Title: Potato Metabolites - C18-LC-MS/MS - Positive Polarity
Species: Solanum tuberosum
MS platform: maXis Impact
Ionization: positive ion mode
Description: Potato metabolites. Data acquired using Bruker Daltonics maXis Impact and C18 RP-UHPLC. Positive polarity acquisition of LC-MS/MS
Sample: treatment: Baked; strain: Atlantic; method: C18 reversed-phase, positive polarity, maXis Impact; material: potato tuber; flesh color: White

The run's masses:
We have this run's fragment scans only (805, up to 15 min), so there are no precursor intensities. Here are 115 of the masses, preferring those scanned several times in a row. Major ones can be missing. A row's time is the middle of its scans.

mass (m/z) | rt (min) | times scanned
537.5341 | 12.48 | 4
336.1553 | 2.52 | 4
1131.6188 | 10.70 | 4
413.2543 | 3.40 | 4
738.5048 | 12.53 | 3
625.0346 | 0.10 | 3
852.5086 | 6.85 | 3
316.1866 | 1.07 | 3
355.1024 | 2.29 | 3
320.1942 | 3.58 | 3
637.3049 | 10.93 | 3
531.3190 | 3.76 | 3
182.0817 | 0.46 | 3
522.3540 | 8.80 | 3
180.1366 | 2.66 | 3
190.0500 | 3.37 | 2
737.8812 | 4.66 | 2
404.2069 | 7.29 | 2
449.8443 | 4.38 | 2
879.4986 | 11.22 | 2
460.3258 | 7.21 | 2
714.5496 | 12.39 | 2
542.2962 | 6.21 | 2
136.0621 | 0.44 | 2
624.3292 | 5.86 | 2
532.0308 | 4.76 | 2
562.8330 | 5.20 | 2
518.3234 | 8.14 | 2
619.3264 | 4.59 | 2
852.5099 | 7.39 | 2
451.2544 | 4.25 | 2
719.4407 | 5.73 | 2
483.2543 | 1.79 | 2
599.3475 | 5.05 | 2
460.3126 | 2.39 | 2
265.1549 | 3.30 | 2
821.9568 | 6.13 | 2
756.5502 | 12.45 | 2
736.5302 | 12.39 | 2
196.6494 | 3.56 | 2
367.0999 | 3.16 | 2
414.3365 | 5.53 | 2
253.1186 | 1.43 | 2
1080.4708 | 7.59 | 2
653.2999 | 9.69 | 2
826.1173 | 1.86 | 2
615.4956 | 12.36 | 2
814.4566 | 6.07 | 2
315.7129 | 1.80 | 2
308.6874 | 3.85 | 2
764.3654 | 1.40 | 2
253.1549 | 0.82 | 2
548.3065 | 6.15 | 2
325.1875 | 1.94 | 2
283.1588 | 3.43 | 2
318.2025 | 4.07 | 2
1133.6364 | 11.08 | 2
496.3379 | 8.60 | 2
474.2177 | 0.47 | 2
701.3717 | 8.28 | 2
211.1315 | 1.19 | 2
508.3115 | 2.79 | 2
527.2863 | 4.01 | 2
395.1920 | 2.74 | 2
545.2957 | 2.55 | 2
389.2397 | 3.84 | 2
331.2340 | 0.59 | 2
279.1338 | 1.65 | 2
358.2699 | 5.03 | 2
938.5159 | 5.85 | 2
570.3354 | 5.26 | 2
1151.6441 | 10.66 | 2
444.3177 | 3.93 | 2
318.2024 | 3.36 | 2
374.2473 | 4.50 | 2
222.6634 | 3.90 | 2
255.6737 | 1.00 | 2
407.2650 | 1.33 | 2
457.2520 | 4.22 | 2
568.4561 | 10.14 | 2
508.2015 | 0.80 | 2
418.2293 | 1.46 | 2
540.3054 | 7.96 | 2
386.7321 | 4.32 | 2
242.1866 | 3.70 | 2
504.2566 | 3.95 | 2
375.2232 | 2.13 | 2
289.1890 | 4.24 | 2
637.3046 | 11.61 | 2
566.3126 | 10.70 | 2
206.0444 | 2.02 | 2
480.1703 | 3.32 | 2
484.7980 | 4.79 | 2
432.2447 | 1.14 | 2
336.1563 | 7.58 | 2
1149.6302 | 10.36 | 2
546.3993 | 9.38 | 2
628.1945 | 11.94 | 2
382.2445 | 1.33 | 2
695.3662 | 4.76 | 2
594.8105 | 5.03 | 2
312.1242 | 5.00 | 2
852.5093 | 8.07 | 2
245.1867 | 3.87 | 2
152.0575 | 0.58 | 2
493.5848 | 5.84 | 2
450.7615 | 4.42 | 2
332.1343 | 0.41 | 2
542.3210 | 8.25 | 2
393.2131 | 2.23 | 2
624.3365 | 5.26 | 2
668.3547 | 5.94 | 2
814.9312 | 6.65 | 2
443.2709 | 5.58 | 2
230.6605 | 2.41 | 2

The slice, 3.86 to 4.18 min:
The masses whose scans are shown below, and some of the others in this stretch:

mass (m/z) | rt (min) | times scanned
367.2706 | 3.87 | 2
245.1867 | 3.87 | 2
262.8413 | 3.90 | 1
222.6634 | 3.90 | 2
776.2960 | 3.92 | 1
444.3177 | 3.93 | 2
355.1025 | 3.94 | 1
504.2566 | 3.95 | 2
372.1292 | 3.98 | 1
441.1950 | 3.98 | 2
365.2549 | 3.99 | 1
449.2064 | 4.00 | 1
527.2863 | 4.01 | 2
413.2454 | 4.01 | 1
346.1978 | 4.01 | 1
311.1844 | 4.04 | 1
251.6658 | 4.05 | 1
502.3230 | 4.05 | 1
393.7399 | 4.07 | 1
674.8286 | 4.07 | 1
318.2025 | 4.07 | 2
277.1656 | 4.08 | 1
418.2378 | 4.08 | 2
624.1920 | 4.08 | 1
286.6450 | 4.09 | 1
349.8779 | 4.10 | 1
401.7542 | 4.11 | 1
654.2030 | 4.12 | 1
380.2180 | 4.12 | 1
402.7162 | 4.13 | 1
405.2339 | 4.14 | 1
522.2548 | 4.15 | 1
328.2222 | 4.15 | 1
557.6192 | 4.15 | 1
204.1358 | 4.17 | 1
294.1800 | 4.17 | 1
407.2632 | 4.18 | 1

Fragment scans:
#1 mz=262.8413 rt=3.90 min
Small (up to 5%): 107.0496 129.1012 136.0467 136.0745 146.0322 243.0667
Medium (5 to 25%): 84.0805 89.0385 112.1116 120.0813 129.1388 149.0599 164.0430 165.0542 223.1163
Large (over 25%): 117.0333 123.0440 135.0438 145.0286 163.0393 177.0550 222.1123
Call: Formula: undetermined. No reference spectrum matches.

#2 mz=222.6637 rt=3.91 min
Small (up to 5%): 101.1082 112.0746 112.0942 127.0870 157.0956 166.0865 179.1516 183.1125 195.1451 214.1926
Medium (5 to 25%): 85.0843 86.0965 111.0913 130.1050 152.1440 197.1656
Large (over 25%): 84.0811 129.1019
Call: Formula: undetermined. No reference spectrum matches.

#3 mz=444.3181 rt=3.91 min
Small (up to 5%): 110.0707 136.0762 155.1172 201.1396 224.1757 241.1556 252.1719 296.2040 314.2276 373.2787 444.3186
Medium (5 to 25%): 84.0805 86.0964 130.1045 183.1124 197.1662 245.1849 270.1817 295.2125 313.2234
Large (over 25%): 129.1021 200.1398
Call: Likely formula C21H41N5O5 ([M+H]+, ion C21H42N5O5+).
Peak formulas, by exact mass:
- 444.3186 = C21H42N5O5+ precursor
- 373.2787 = C18H37N4O4+ loss of C3H5NO
- 313.2234 = C15H29N4O3+
- 295.2125 = C15H27N4O2+
- 270.1817 = C13H24N3O3+
- 245.1849 = C12H25N2O3+
- 200.1398 = C9H18N3O2+
- 197.1662 = C11H21N2O+
- 183.1124 = C9H15N2O2+
- 86.0964 = C5H12N+
- 84.0805 = C5H10N+

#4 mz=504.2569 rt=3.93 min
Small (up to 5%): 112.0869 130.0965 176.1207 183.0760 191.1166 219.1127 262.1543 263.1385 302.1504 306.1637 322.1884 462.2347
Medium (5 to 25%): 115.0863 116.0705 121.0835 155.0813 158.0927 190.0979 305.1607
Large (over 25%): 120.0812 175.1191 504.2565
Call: Likely formula C23H33N7O6 ([M+H]+, ion C23H34N7O6+).
Peak formulas, by exact mass:
- 504.2565 = C23H34N7O6+ precursor
- 305.1607 = C15H21N4O3+
- 190.0979 = C10H12N3O+
- 183.0760 = C8H11N2O3+
- 175.1191 = C6H15N4O2+
- 158.0927 = C6H12N3O2+
- 155.0813 = C7H11N2O2+
- 116.0705 = C5H10NO2+
- 115.0863 = C5H11N2O+
- 112.0869 = C5H10N3+
Candidates for C23H33N7O6 [M+H]+, with the chance of each:
- CC(NC(=O)C1CCC(=O)N1)C(=O)NC(Cc1ccccc1)C(=O)NC(CCCNC(=N)N)C(=O)O (in silico) 0.22
- other 0.78

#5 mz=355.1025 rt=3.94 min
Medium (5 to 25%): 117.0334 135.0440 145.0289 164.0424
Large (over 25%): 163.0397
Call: Level 2: Chlorogenic Acid | C16H18O9 | [M+H]+ | c1cc(C=CC(=O)OC2CC(O)(C(=O)O)CC(O)C2O)cc(O)c1O Could also be Cryptochlorogenic acid (O=C(C=Cc1ccc(O)c(O)c1)OC1C(O)CC(O)(C(=O)O)CC1O).
Peak formulas, by exact mass:
- 163.0397 = C9H7O3+
- 145.0289 = C9H5O2+
- 135.0440 = C8H7O2+
- 117.0334 = C8H5O+

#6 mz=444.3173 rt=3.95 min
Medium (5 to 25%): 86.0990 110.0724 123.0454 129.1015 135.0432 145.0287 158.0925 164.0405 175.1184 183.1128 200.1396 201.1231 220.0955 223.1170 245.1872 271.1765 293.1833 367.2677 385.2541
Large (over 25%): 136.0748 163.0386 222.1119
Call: Likely formula C21H41N5O5 ([M+H]+, ion C21H42N5O5+). This scan alone may not settle the call.
Peak formulas, by exact mass:
- 367.2677 = C19H35N4O3+ loss of C2H7NO2
- 293.1833 = C11H25N4O5+
- 271.1765 = C12H23N4O3+
- 245.1872 = C12H25N2O3+
- 222.1119 = C12H16NO3+
- 201.1231 = C9H17N2O3+
- 200.1396 = C9H18N3O2+
- 183.1128 = C9H15N2O2+
- 175.1184 = C6H15N4O2+
- 163.0386 = C9H7O3+
- 158.0925 = C6H12N3O2+
- 145.0287 = C9H5O2+
- 136.0748 = C8H10NO+
- 135.0432 = C8H7O2+
- 123.0454 = C7H7O2+

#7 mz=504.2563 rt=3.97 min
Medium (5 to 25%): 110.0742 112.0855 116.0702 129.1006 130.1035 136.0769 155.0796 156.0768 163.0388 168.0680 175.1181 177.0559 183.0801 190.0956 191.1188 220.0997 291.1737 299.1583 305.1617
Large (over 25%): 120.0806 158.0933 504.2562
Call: Likely formula C23H33N7O6 ([M+H]+, ion C23H34N7O6+). This scan alone may not settle the call.
Peak formulas, by exact mass:
- 504.2562 = C23H34N7O6+ precursor
- 305.1617 = C15H21N4O3+
- 299.1583 = C14H23N2O5+
- 191.1188 = C11H15N2O+
- 183.0801 = C13H11O+
- 177.0559 = C10H9O3+
- 175.1181 = C6H15N4O2+
- 163.0388 = C9H7O3+
- 158.0933 = C6H12N3O2+
- 156.0768 = C6H10N3O2+
- 136.0769 = C8H10NO+
- 116.0702 = C5H10NO2+
Candidates for C23H33N7O6 [M+H]+, with the chance of each:
- CC(NC(=O)C1CCC(=O)N1)C(=O)NC(Cc1ccccc1)C(=O)NC(CCCNC(=N)N)C(=O)O (in silico) 0.17
- other 0.83

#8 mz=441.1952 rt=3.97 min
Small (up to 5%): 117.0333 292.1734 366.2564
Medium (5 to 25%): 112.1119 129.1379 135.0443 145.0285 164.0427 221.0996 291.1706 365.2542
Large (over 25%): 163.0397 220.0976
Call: By mass alone: 129.1379 C7H17N2+, 112.1119 C7H14N+. Formula: undetermined. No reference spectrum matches.

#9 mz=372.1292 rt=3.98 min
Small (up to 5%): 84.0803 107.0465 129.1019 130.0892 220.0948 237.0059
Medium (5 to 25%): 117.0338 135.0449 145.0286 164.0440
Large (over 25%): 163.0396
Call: Comes out with scan 5, and together they fit one molecule, C16H18O9, as [M+H]+ there and [M+NH4]+ here. So this ion is probably C16H22NO9+.
Peak formulas, by exact mass:
- 163.0396 = C9H7O3+
- 145.0286 = C9H5O2+
- 135.0449 = C8H7O2+
- 117.0338 = C8H5O+

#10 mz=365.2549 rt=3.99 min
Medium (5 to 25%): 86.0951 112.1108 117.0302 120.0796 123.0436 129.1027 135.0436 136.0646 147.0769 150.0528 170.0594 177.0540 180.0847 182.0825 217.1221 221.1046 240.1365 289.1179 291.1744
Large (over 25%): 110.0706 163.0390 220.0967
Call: Tentatively COC(=O)c1ccc(C(=O)NCCCNCCCCNCCCN)cc1 (C19H32N4O3, [M+H]+).
Peak formulas, by exact mass:
- 220.0967 = C12H14NO3+
- 217.1221 = C14H17O2+
- 182.0825 = C9H12NO3+
- 177.0540 = C10H9O3+
- 170.0594 = C11H8NO+
- 163.0390 = C9H7O3+
- 147.0769 = C5H11N2O3+
- 135.0436 = C8H7O2+
- 123.0436 = C7H7O2+
- 117.0302 = C3H5N2O3+
- 112.1108 = C7H14N+
- 110.0706 = C5H8N3+
- 86.0951 = C5H12N+
Candidates for C19H32N4O3 [M+H]+, with the chance of each:
- COC(=O)c1ccc(C(=O)NCCCNCCCCNCCCN)cc1 0.68
- other 0.32

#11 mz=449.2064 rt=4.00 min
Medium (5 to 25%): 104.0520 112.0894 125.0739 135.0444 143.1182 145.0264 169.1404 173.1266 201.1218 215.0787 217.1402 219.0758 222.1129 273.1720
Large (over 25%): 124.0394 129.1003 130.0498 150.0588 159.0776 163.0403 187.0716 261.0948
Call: Likely formula C18H32N4O7S ([M+H]+, ion C18H33N4O7S+). This scan alone may not settle the call.
Peak formulas, by exact mass:
- 222.1129 = C12H16NO3+
- 219.0758 = C11H11N2O3+
- 215.0787 = C7H11N4O4+
- 201.1218 = C9H17N2O3+
- 187.0716 = C7H11N2O4+
- 163.0403 = C9H7O3+
- 159.0776 = C6H11N2O3+
- 150.0588 = C5H12NO2S+
- 143.1182 = C7H15N2O+
- 135.0444 = C8H7O2+
- 130.0498 = C5H8NO3+
- 124.0394 = C6H6NO2+
- 104.0520 = C4H10NS+

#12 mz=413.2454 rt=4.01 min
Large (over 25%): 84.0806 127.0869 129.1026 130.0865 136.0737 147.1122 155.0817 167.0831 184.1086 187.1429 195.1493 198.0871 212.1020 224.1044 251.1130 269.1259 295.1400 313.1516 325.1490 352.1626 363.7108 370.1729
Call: By mass alone: 147.1122 C6H15N2O2+, 84.0806 C5H10N+. Formula: undetermined. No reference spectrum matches.

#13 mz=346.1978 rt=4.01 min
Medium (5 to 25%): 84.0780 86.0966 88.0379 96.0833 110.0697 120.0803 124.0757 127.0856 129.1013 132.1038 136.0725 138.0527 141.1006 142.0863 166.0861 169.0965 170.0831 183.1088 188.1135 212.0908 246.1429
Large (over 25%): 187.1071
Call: Likely formula C15H27N3O6 ([M+H]+, ion C15H28N3O6+).
Peak formulas, by exact mass:
- 246.1429 = C10H20N3O4+
- 212.0908 = C10H14NO4+
- 187.1071 = C8H15N2O3+
- 169.0965 = C8H13N2O2+
- 166.0861 = C9H12NO2+
- 142.0863 = C7H12NO2+
- 136.0725 = C3H10N3O3+
- 127.0856 = C6H11N2O+
- 124.0757 = C7H10NO+
- 86.0966 = C5H12N+

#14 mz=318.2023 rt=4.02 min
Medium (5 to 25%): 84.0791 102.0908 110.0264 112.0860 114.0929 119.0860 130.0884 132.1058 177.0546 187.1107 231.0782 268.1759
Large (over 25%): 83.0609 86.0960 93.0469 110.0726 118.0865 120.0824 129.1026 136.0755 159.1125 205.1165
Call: By mass alone: 119.0860 C9H11+, 118.0865 C5H12NO2+, 86.0960 C5H12N+, 83.0609 C4H7N2+. Formula: undetermined. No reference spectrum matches.

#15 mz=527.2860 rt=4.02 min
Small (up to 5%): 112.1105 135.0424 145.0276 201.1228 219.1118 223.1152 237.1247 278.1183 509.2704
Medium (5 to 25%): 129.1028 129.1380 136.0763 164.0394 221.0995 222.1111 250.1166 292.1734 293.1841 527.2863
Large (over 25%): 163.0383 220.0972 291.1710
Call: Tentatively O=C(C=Cc1ccc(O)c(O)c1)NCCCNCCCCNCCCNC(=O)C=Cc1ccc(O)c(O)c1 (C28H38N4O6, [M+H]+). Likely class: Cinnamic acids and derivatives.
Peak formulas, by exact mass:
- 527.2863 = C28H39N4O6+ precursor
- 291.1710 = C16H23N2O3+
- 220.0972 = C12H14NO3+
- 219.1118 = C12H15N2O2+
- 163.0383 = C9H7O3+
- 145.0276 = C9H5O2+
- 136.0763 = C8H10NO+
- 129.1380 = C7H17N2+
Candidates for C28H38N4O6 [M+H]+, with the chance of each:
- O=C(C=Cc1ccc(O)c(O)c1)NCCCNCCCCNCCCNC(=O)C=Cc1ccc(O)c(O)c1 0.62
- NCCCNCCCCN(CCCNC(=O)C=Cc1ccc(O)c(O)c1)C(=O)C=Cc1ccc(O)c(O)c1 0.04
- NCCCN(CCCCN(CCCN)C(=O)C=Cc1ccc(O)c(O)c1)C(=O)C=Cc1ccc(O)c(O)c1 0.04
- other 0.30

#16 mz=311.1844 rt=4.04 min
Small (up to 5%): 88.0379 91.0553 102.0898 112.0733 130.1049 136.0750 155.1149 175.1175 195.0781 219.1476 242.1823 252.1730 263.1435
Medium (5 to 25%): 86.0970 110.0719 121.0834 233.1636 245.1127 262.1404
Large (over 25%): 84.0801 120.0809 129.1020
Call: By mass alone: 86.0970 C5H12N+, 84.0801 C5H10N+. Formula: undetermined. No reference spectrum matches.

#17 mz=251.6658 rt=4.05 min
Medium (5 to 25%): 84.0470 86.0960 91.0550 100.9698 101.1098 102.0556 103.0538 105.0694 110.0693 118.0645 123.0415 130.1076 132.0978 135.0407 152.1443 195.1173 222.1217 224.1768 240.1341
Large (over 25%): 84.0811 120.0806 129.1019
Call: Formula: undetermined. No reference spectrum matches.

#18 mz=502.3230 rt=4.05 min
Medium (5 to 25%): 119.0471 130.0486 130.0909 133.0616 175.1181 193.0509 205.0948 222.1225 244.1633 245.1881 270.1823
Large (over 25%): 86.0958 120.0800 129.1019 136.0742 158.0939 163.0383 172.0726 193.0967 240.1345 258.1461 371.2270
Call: By mass alone: 86.0958 C5H12N+. Formula: undetermined. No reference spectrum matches.

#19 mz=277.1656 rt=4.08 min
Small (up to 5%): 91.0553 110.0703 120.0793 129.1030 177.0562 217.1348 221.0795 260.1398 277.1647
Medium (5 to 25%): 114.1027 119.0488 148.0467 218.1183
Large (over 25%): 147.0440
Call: [M+H]+ of Coumaroyl agmatine (C14H20N4O2); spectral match. C(=CC(=O)NCCCCN=C(N)N)c1ccc(O)cc1.
Peak formulas, by exact mass:
- 277.1647 = C14H21N4O2+ precursor
- 260.1398 = C14H18N3O2+ loss of NH3
- 218.1183 = C13H16NO2+ loss of CH5N3
- 217.1348 = C13H17N2O+ loss of CH4N2O
- 147.0440 = C9H7O2+ coumaroyl acylium
- 119.0488 = C8H7O+
- 114.1027 = C5H12N3+
- 91.0553 = C7H7+ benzyl/tropylium

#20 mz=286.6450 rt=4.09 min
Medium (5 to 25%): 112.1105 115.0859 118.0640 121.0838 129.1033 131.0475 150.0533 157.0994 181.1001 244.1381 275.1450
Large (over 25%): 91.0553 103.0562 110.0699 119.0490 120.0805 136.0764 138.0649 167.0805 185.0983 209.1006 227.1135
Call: Formula: undetermined. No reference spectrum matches.

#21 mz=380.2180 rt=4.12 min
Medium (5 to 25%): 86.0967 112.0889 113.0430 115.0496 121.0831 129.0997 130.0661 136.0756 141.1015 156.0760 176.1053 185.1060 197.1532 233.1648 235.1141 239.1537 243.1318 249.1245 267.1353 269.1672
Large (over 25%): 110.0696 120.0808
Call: By mass alone: 130.0661 C9H8N+, 115.0496 C4H7N2O2+, 86.0967 C5H12N+. Formula: undetermined. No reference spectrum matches.

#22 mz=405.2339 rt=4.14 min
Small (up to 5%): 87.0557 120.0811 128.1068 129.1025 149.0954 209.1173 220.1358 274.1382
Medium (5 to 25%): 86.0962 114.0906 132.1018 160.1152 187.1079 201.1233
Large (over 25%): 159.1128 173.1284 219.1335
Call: Likely formula C17H32N4O7 ([M+H]+, ion C17H33N4O7+).
Peak formulas, by exact mass:
- 219.1335 = C9H19N2O4+
- 201.1233 = C9H17N2O3+
- 187.1079 = C8H15N2O3+
- 173.1284 = C8H17N2O2+
- 159.1128 = C7H15N2O2+
- 132.1018 = C6H14NO2+
- 114.0906 = C6H12NO+
- 86.0962 = C5H12N+
Candidates for C17H32N4O7 [M+H]+, with the chance of each:
- CC(C)CC(NC(=O)C(CO)NC(=O)C(NC(=O)C(N)CO)C(C)C)C(=O)O (in silico) 0.16
- CCC(C)C(NC(=O)C(CO)NC(=O)C(NC(=O)C(N)CO)C(C)C)C(=O)O (in silico) 0.06
- other 0.78

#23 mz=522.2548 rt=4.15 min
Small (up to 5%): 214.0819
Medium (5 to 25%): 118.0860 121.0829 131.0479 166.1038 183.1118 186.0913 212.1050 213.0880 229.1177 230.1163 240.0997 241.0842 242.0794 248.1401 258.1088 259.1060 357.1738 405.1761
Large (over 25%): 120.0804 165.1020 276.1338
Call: Likely formula C24H35N5O8 ([M+H]+, ion C24H36N5O8+).
Peak formulas, by exact mass:
- 405.1761 = C19H25N4O6+
- 276.1338 = C14H18N3O3+
- 258.1088 = C10H16N3O5+
- 248.1401 = C13H18N3O2+
- 229.1177 = C10H17N2O4+
- 214.0819 = C8H12N3O4+
- 213.0880 = C9H13N2O4+
- 186.0913 = C12H12NO+
- 183.1118 = C9H15N2O2+
- 165.1020 = C9H13N2O+
- 118.0860 = C5H12NO2+
Candidates for C24H35N5O8 [M+H]+, with the chance of each:
- CC(C)C(NC(=O)C(CCC(=O)O)NC(=O)C(CCC(N)=O)NC(=O)C(N)Cc1ccccc1)C(=O)O (in silico) 0.21
- other 0.79

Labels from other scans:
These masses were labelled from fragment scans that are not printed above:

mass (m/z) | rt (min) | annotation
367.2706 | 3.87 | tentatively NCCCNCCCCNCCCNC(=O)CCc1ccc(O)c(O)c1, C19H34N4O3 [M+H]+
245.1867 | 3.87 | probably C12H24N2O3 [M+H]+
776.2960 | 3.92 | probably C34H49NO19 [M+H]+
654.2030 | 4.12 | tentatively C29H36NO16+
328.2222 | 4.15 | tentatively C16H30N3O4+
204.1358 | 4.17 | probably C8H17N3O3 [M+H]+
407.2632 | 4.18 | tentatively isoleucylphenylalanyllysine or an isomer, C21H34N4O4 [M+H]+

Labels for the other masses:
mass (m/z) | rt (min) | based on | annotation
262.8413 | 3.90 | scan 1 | unknown
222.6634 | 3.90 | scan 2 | unknown
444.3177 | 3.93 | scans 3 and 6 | probably C21H41N5O5 [M+H]+
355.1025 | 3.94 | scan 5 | putatively Chlorogenic Acid or an isomer, C16H18O9 [M+H]+
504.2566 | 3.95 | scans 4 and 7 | probably C23H33N7O6 [M+H]+
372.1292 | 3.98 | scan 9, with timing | probably [M+NH4]+ of the molecule that gives 355.1025 (putatively Chlorogenic Acid or an isomer)
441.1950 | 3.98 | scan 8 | unknown
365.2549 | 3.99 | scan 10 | tentatively COC(=O)c1ccc(C(=O)NCCCNCCCCNCCCN)cc1, C19H32N4O3 [M+H]+
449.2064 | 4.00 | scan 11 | probably C18H32N4O7S [M+H]+
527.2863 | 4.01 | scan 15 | tentatively O=C(C=Cc1ccc(O)c(O)c1)NCCCNCCCCNCCCNC(=O)C=Cc1ccc(O)c(O)c1, C28H38N4O6 [M+H]+
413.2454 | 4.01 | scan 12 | unknown
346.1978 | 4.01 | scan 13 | probably C15H27N3O6 [M+H]+
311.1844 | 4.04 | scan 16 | unknown
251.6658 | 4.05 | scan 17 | unknown
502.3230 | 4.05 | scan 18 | unknown
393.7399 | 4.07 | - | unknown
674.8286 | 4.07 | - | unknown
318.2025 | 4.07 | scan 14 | unknown
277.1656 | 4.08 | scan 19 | putatively Coumaroyl agmatine, C14H20N4O2 [M+H]+
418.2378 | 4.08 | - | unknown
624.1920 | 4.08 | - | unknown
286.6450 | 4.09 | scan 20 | unknown
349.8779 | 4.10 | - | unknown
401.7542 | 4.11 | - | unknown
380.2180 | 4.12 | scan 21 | unknown
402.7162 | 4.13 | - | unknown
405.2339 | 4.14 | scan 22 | probably C17H32N4O7 [M+H]+
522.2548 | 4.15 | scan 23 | probably C24H35N5O8 [M+H]+
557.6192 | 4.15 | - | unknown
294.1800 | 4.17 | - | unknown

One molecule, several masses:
- At 3.94 min, 2 masses probably come from one molecule, putatively Chlorogenic Acid or an isomer (C16H18O9): 355.1025 [M+H]+ and 372.1292 [M+NH4]+.